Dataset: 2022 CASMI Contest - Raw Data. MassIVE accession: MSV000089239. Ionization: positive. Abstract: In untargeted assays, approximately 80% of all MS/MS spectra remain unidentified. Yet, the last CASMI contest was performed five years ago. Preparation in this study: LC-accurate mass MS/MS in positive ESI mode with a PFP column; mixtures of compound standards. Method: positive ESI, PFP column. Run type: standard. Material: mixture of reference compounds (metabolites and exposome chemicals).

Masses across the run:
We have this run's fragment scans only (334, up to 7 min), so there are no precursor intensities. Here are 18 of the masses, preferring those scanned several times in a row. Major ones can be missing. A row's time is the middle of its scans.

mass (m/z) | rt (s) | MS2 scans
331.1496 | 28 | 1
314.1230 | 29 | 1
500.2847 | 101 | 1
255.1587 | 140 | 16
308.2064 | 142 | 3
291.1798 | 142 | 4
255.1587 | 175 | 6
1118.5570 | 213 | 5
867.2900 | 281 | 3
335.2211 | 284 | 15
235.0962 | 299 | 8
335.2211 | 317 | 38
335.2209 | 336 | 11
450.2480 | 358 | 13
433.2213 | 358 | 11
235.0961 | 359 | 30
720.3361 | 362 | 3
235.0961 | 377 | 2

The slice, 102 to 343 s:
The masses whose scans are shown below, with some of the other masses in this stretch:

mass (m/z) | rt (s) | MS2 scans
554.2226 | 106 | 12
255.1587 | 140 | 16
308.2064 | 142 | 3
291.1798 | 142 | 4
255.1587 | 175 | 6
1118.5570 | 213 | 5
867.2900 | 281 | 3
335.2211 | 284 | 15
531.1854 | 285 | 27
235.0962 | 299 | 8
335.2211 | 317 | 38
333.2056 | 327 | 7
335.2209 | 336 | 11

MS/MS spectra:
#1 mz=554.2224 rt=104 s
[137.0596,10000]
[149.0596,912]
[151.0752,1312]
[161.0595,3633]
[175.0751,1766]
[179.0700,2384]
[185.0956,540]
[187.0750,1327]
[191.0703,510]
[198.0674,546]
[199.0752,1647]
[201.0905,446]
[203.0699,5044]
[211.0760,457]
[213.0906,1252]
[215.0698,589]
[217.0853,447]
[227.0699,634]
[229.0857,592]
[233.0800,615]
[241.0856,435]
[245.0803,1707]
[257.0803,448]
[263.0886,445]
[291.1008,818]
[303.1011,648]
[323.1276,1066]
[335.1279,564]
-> C26H36NO12+; most likely C26H32O12 as [M+NH4]+. No structure assigned. (p = 0.99).
Peak formulas, by exact mass: 137.0596 = C8H9O2+; 149.0596 = C9H9O2+; 151.0752 = C9H11O2+; 161.0595 = C10H9O2+; 175.0751 = C11H11O2+; 179.0700 = C10H11O3+; 185.0956 = C13H13O+; 187.0750 = C12H11O2+; 191.0703 = C11H11O3+; 199.0752 = C13H11O2+; 201.0905 = C13H13O2+; 203.0699 = C12H11O3+; 211.0760 = C14H11O2+; 213.0906 = C14H13O2+; 215.0698 = C13H11O3+; 217.0853 = C13H13O3+; 227.0699 = C14H11O3+; 229.0857 = C14H13O3+; 233.0800 = C13H13O4+; 241.0856 = C15H13O3+; 245.0803 = C14H13O4+; 257.0803 = C15H13O4+; 291.1008 = C19H15O3+; 303.1011 = C20H15O3+

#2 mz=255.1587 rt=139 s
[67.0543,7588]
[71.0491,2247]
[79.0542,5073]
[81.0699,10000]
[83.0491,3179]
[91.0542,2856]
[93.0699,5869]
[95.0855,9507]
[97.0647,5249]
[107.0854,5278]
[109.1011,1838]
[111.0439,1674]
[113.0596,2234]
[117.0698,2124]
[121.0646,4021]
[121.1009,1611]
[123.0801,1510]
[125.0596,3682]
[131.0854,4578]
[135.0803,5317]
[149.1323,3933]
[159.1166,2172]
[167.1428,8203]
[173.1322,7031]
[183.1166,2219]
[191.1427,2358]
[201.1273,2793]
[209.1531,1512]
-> Level 3: related to FA 12:2;O2, with +C2H2 (+26.0157 Da). Formula C14H22O4, [M+H]+. The formula is firmer than the structure.
Peak formulas, by exact mass: 67.0543 = C5H7+; 71.0491 = C4H7O+; 79.0542 = C6H7+; 81.0699 = C6H9+; 83.0491 = C5H7O+; 91.0542 = C7H7+; 93.0699 = C7H9+; 95.0855 = C7H11+; 97.0647 = C6H9O+; 107.0854 = C8H11+; 109.1011 = C8H13+; 113.0596 = C6H9O2+; 117.0698 = C9H9+; 121.0646 = C8H9O+; 121.1009 = C9H13+; 123.0801 = C8H11O+; 131.0854 = C10H11+; 135.0803 = C9H11O+; 149.1323 = C11H17+; 159.1166 = C12H15+; 173.1322 = C13H17+; 183.1166 = C14H15+; 191.1427 = C13H19O+ (loss of CH2O2 + H2O); 201.1273 = C14H17O+ (loss of 3 H2O); 209.1531 = C13H21O2+ (loss of CH2O2)

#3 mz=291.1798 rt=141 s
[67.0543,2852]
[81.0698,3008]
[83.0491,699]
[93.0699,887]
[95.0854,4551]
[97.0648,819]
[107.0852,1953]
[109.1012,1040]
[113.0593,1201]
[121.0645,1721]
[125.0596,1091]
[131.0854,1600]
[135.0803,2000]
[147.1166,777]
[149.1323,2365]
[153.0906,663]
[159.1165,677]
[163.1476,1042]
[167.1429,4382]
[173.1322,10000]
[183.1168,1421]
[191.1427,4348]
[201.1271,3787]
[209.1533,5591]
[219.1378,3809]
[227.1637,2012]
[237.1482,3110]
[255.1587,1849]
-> C14H27O6+; most likely C14H26O6 as [M+H]+. No structure assigned. (p = 1.00).
Peak formulas, by exact mass: 67.0543 = C5H7+; 81.0698 = C6H9+; 83.0491 = C5H7O+; 93.0699 = C7H9+; 95.0854 = C7H11+; 97.0648 = C6H9O+; 107.0852 = C8H11+; 109.1012 = C8H13+; 113.0593 = C6H9O2+; 121.0645 = C8H9O+; 125.0596 = C7H9O2+; 131.0854 = C10H11+; 135.0803 = C9H11O+; 147.1166 = C11H15+; 149.1323 = C11H17+; 153.0906 = C9H13O2+; 159.1165 = C12H15+; 163.1476 = C12H19+; 167.1429 = C11H19O+; 173.1322 = C13H17+; 191.1427 = C13H19O+; 201.1271 = C14H17O+; 209.1533 = C13H21O2+; 219.1378 = C14H19O2+; 227.1637 = C13H23O3+ (loss of CH2O2 + H2O); 237.1482 = C14H21O3+ (loss of 3 H2O); 255.1587 = C14H23O4+ (loss of 2 H2O)
Chance of each structure for C14H26O6 [M+H]+: O=C(O)CC(O)CCCCCCCCC(O)CC(=O)O (in silico): 7%; none of these: 93%

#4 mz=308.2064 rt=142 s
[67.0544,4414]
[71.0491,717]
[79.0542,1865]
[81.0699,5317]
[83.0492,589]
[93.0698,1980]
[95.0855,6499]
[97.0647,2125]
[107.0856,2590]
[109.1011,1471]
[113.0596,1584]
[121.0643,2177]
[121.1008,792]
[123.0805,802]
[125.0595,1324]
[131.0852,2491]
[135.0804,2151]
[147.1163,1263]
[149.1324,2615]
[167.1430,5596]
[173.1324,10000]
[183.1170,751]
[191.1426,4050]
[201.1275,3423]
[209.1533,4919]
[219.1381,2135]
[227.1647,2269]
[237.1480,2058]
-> Comes out with scan 3, and together they fit one molecule, C14H26O6, as [M+H]+ there and [M+NH4]+ here. So this ion is probably C14H30NO6+.
Peak formulas, by exact mass: 67.0544 = C5H7+; 71.0491 = C4H7O+; 79.0542 = C6H7+; 81.0699 = C6H9+; 83.0492 = C5H7O+; 93.0698 = C7H9+; 95.0855 = C7H11+; 97.0647 = C6H9O+; 107.0856 = C8H11+; 109.1011 = C8H13+; 113.0596 = C6H9O2+; 121.0643 = C8H9O+; 121.1008 = C9H13+; 123.0805 = C8H11O+; 125.0595 = C7H9O2+; 131.0852 = C10H11+; 135.0804 = C9H11O+; 147.1163 = C11H15+; 149.1324 = C11H17+; 167.1430 = C11H19O+; 173.1324 = C13H17+; 191.1426 = C13H19O+; 209.1533 = C13H21O2+; 219.1381 = C14H19O2+; 227.1647 = C13H23O3+; 237.1480 = C14H21O3+

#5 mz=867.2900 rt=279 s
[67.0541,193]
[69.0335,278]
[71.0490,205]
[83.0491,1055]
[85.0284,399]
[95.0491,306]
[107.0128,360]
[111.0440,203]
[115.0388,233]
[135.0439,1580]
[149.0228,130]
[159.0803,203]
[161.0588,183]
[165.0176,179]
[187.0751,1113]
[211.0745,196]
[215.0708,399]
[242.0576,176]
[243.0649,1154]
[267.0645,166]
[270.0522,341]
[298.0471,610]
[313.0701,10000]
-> Ion formula C40H51O21+; adduct and structure open. (p = 0.97). Likely class: Flavonoids.
Peak formulas, by exact mass: 83.0491 = C5H7O+; 135.0439 = C8H7O2+; 187.0751 = C12H11O2+; 243.0649 = C14H11O4+; 313.0701 = C17H13O6+

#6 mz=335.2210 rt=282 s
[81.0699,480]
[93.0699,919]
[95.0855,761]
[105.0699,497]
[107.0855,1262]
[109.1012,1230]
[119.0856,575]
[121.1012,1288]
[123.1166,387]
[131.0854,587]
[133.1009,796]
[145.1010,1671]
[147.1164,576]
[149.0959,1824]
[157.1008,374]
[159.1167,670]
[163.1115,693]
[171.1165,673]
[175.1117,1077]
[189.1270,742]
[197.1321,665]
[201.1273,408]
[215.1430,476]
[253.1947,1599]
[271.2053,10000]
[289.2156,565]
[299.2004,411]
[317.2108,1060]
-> C20H31O4+; most likely C20H30O4 as [M+H]+. No structure assigned. (p = 0.88). Likely class: Prenol lipids.
Peak formulas, by exact mass: 81.0699 = C6H9+; 93.0699 = C7H9+; 95.0855 = C7H11+; 105.0699 = C8H9+; 107.0855 = C8H11+; 109.1012 = C8H13+; 119.0856 = C9H11+; 121.1012 = C9H13+; 131.0854 = C10H11+; 133.1009 = C10H13+; 145.1010 = C11H13+; 147.1164 = C11H15+; 149.0959 = C10H13O+; 159.1167 = C12H15+; 163.1115 = C11H15O+; 171.1165 = C13H15+; 175.1117 = C12H15O+; 189.1270 = C13H17O+; 201.1273 = C14H17O+; 215.1430 = C15H19O+; 253.1947 = C19H25+; 271.2053 = C19H27O+ (loss of CH2O2 + H2O); 289.2156 = C19H29O2+ (loss of CH2O2); 299.2004 = C20H27O2+ (loss of 2 H2O); 317.2108 = C20H29O3+ (loss of H2O)

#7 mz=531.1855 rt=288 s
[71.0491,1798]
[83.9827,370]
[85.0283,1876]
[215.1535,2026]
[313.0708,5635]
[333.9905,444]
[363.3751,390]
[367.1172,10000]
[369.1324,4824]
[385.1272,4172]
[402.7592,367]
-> [M+H]+ of C27H30O11; a weak lead is C=C(C)C(O)Cc1c(O)cc(O)c2c(=O)c(OC3OC(C)C(O)C(O)C3O)c(-c3ccc(OC)cc3)oc12 or something close to it. (p = 0.51). Likely class: Flavonoids.
Peak formulas, by exact mass: 71.0491 = C4H7O+; 85.0283 = C4H5O2+; 313.0708 = C17H13O6+; 367.1172 = C21H19O6+; 369.1324 = C21H21O6+; 385.1272 = C21H21O7+

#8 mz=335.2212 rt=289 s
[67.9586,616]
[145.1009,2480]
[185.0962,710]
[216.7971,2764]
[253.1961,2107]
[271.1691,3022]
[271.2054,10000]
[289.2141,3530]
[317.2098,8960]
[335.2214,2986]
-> Ion formula C20H31O4+; adduct and structure open.

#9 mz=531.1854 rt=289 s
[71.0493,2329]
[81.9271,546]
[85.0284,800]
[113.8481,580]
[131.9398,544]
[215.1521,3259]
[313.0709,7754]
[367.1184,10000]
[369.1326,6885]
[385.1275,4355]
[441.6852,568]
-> [M+H]+ of C27H30O11; a weak lead is C=C(C)C(O)Cc1c(O)cc(O)c2c(=O)c(OC3OC(C)C(O)C(O)C3O)c(-c3ccc(OC)cc3)oc12 or something close to it. (p = 0.51). Likely class: Flavonoids.
Peak formulas, by exact mass: 71.0493 = C4H7O+; 85.0284 = C4H5O2+; 313.0709 = C17H13O6+; 367.1184 = C21H19O6+; 369.1326 = C21H21O6+; 385.1275 = C21H21O7+

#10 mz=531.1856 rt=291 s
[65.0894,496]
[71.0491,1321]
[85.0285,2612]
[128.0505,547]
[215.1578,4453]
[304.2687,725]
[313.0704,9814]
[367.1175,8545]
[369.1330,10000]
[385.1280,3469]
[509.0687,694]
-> [M+H]+ of C27H30O11; a weak lead is C=C(C)C(O)Cc1c(O)cc(O)c2c(=O)c(OC3OC(C)C(O)C(O)C3O)c(-c3ccc(OC)cc3)oc12 or something close to it. (p = 0.51). Likely class: Flavonoids.
Peak formulas, by exact mass: 71.0491 = C4H7O+; 85.0285 = C4H5O2+; 313.0704 = C17H13O6+; 367.1175 = C21H19O6+; 369.1330 = C21H21O6+; 385.1280 = C21H21O7+

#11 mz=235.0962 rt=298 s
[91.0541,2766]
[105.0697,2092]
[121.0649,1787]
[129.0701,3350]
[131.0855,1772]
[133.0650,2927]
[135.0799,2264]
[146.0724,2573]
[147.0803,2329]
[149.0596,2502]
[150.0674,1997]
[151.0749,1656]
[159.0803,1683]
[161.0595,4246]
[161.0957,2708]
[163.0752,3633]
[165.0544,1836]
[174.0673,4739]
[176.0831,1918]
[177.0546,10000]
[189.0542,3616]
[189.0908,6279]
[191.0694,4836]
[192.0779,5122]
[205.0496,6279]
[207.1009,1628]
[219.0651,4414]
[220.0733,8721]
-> Ion formula C13H15O4+; adduct and structure open. (p = 1.00).
Peak formulas, by exact mass: 91.0541 = C7H7+; 105.0697 = C8H9+; 121.0649 = C8H9O+; 129.0701 = C10H9+; 131.0855 = C10H11+; 133.0650 = C9H9O+; 135.0799 = C9H11O+; 146.0724 = C10H10O+•; 147.0803 = C10H11O+ (loss of C3H4O3); 149.0596 = C9H9O2+ (loss of C4H6O2); 150.0674 = C9H10O2+•; 151.0749 = C9H11O2+ (loss of C4H4O2); 159.0803 = C11H11O+ (loss of C2H4O3); 161.0595 = C10H9O2+ (loss of C3H6O2); 161.0957 = C11H13O+ (loss of C2H2O3); 163.0752 = C10H11O2+ (loss of C3H4O2); 165.0544 = C9H9O3+ (loss of C4H6O); 174.0673 = C11H10O2+•; 176.0831 = C11H12O2+•; 177.0546 = C10H9O3+ (loss of C3H6O); 189.0542 = C11H9O3+ (loss of C2H6O); 189.0908 = C12H13O2+ (loss of CH2O2); 191.0694 = C11H11O3+ (loss of C2H4O); 192.0779 = C11H12O3+•; 205.0496 = C11H9O4+ (loss of C2H6); 207.1009 = C12H15O3+ (loss of CO); 219.0651 = C12H11O4+ (loss of CH4); 220.0733 = C12H12O4+•

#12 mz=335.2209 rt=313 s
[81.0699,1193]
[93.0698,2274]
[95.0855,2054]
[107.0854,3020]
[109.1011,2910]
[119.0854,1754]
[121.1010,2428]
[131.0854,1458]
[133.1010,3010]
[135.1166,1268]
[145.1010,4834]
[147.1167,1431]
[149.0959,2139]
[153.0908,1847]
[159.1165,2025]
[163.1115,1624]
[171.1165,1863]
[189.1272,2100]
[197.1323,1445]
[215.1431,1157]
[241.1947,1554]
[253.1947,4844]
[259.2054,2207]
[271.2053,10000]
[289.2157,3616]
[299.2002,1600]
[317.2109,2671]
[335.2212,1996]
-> C20H31O4+; most likely C20H30O4 as [M+H]+. No structure assigned. (p = 0.89).
Peak formulas, by exact mass: 81.0699 = C6H9+; 93.0698 = C7H9+; 95.0855 = C7H11+; 107.0854 = C8H11+; 109.1011 = C8H13+; 119.0854 = C9H11+; 121.1010 = C9H13+; 131.0854 = C10H11+; 133.1010 = C10H13+; 135.1166 = C10H15+; 145.1010 = C11H13+; 147.1167 = C11H15+; 149.0959 = C10H13O+; 153.0908 = C9H13O2+; 159.1165 = C12H15+; 163.1115 = C11H15O+; 171.1165 = C13H15+; 189.1272 = C13H17O+; 215.1431 = C15H19O+; 241.1947 = C18H25+ (loss of C2H6O4); 253.1947 = C19H25+; 259.2054 = C18H27O+ (loss of C2H4O3); 271.2053 = C19H27O+ (loss of CH2O2 + H2O); 289.2157 = C19H29O2+ (loss of CH2O2); 299.2002 = C20H27O2+ (loss of 2 H2O); 317.2109 = C20H29O3+ (loss of H2O); 335.2212 = precursor

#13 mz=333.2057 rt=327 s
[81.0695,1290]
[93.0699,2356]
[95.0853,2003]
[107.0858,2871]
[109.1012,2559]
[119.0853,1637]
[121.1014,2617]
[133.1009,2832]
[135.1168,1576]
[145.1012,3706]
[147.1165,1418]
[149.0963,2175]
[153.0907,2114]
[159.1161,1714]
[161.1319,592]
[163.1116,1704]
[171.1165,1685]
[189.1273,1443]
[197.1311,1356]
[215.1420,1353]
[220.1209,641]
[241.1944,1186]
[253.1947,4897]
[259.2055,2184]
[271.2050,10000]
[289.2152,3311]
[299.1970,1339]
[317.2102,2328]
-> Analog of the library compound (C=CC1(C)CC(O)C2(CCC3C(C)(C(=O)O)CCCC3(C)C2=O)C1); mass difference -2.0157, -H2. So [M+H]+ of C20H28O4. The scaffold is a hypothesis.
Peak formulas, by exact mass: 107.0858 = C8H11+; 109.1012 = C8H13+; 119.0853 = C9H11+; 121.1014 = C9H13+; 133.1009 = C10H13+; 135.1168 = C10H15+; 145.1012 = C11H13+; 147.1165 = C11H15+; 149.0963 = C10H13O+; 159.1161 = C12H15+; 161.1319 = C12H17+; 163.1116 = C11H15O+; 171.1165 = C13H15+; 189.1273 = C13H17O+; 241.1944 = C18H25+ (loss of C2H4O4); 253.1947 = C19H25+ (loss of CH4O4); 271.2050 = C19H27O+ (loss of CH2O3); 289.2152 = C19H29O2+ (loss of CO2)

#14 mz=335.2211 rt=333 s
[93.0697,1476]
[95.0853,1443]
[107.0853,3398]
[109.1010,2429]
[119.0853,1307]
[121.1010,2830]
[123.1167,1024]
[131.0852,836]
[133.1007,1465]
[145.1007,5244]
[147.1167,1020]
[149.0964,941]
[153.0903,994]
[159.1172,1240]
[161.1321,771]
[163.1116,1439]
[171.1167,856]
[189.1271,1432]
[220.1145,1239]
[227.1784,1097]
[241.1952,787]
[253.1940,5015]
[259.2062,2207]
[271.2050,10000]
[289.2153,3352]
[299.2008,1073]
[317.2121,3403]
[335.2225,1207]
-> C20H31O4+; most likely C20H30O4 as [M+H]+. No structure assigned. (p = 0.87). Likely class: Prenol lipids.
Peak formulas, by exact mass: 93.0697 = C7H9+; 95.0853 = C7H11+; 107.0853 = C8H11+; 109.1010 = C8H13+; 119.0853 = C9H11+; 121.1010 = C9H13+; 123.1167 = C9H15+; 131.0852 = C10H11+; 133.1007 = C10H13+; 145.1007 = C11H13+; 147.1167 = C11H15+; 149.0964 = C10H13O+; 153.0903 = C9H13O2+; 159.1172 = C12H15+; 161.1321 = C12H17+; 163.1116 = C11H15O+; 171.1167 = C13H15+; 189.1271 = C13H17O+; 227.1784 = C17H23+; 241.1952 = C18H25+ (loss of C2H6O4); 253.1940 = C19H25+; 259.2062 = C18H27O+ (loss of C2H4O3); 271.2050 = C19H27O+ (loss of CH2O2 + H2O); 289.2153 = C19H29O2+ (loss of CH2O2); 299.2008 = C20H27O2+ (loss of 2 H2O); 335.2225 = precursor

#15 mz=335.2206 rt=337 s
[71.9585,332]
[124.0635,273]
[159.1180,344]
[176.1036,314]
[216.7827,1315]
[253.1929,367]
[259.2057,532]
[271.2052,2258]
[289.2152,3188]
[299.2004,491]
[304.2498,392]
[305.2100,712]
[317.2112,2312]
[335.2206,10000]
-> C20H31O4+; most likely C20H30O4 as [M+H]+. No structure assigned. (p = 0.89).
Peak formulas, by exact mass: 259.2057 = C18H27O+ (loss of C2H4O3); 271.2052 = C19H27O+ (loss of CH2O2 + H2O); 289.2152 = C19H29O2+ (loss of CH2O2); 299.2004 = C20H27O2+ (loss of 2 H2O); 305.2100 = C19H29O3+ (loss of CH2O); 317.2112 = C20H29O3+ (loss of H2O); 335.2206 = precursor
Chance of each structure for C20H30O4 [M+H]+: C=CC1(C)CC(O)C2(CCC3C(C)(C(=O)O)CCCC3(C)C2=O)C1: 21%; CC12CCOC1C1C(=O)CC3C(C)(C(=O)O)CCCC3(C)C1CC2: 9%; CC1(C2CO2)CC2CCC3C(C)(C(=O)O)CCCC3(C)C23OC3C1: 7%; none of these: 63%

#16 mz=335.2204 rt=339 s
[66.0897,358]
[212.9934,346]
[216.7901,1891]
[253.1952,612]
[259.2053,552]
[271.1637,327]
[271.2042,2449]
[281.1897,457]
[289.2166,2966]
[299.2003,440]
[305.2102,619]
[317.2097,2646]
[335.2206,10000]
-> C20H31O4+; most likely C20H30O4 as [M+H]+. No structure assigned.

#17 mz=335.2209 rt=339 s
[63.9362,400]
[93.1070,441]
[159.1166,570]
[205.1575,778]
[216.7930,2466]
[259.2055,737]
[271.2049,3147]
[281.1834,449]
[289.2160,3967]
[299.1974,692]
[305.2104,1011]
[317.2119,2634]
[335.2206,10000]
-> C20H31O4+; most likely C20H30O4 as [M+H]+. No structure assigned. (p = 0.87).
Peak formulas, by exact mass: 159.1166 = C12H15+; 259.2055 = C18H27O+ (loss of C2H4O3); 271.2049 = C19H27O+ (loss of CH2O2 + H2O); 289.2160 = C19H29O2+ (loss of CH2O2); 305.2104 = C19H29O3+ (loss of CH2O); 317.2119 = C20H29O3+ (loss of H2O); 335.2206 = precursor
Chance of each structure for C20H30O4 [M+H]+: C=CC1(C)CC(O)C2(CCC3C(C)(C(=O)O)CCCC3(C)C2=O)C1: 21%; CC12CCOC1C1C(=O)CC3C(C)(C(=O)O)CCCC3(C)C1CC2: 9%; CC1(C2CO2)CC2CCC3C(C)(C(=O)O)CCCC3(C)C23OC3C1: 7%; none of these: 63%

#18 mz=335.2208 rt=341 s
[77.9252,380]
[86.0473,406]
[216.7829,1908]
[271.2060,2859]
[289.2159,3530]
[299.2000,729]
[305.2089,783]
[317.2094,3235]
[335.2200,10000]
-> C20H31O4+; most likely C20H30O4 as [M+H]+. No structure assigned. (p = 0.85).
Peak formulas, by exact mass: 271.2060 = C19H27O+ (loss of CH2O2 + H2O); 289.2159 = C19H29O2+ (loss of CH2O2); 299.2000 = C20H27O2+ (loss of 2 H2O); 335.2200 = precursor
Chance of each structure for C20H30O4 [M+H]+: C=CC1(C)CC(O)C2(CCC3C(C)(C(=O)O)CCCC3(C)C2=O)C1: 21%; CC12CCOC1C1C(=O)CC3C(C)(C(=O)O)CCCC3(C)C1CC2: 9%; CC1(C2CO2)CC2CCC3C(C)(C(=O)O)CCCC3(C)C23OC3C1: 7%; none of these: 63%

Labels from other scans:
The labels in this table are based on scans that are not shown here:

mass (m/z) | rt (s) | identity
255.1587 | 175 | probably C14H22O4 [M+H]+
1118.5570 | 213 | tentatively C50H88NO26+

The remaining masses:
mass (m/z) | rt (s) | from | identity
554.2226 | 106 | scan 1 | probably C26H32O12 [M+NH4]+
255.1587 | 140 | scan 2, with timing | probably [M+H-2H2O]+ of the molecule that gives 291.1798 (C14H26O6)
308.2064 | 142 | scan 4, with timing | probably [M+NH4]+ of the molecule that gives 291.1798 (C14H26O6)
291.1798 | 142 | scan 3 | probably C14H26O6 [M+H]+
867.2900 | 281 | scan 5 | C40H51O21+
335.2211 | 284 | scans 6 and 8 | probably C20H30O4 [M+H]+
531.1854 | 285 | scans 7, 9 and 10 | tentatively C=C(C)C(O)Cc1c(O)cc(O)c2c(=O)c(OC3OC(C)C(O)C(O)C3O)c(-c3ccc(OC)cc3)oc12 or an isomer, C27H30O11 [M+H]+
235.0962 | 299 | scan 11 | C13H15O4+
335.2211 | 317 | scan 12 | probably C20H30O4 [M+H]+
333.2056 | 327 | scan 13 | probably C20H28O4 [M+H]+
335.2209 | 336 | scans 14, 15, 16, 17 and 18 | probably C20H30O4 [M+H]+

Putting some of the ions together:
- At 142 s, 3 masses probably come from one molecule, C14H26O6: 291.1798 [M+H]+, 308.2064 [M+NH4]+ and 255.1587 [M+H-2H2O]+.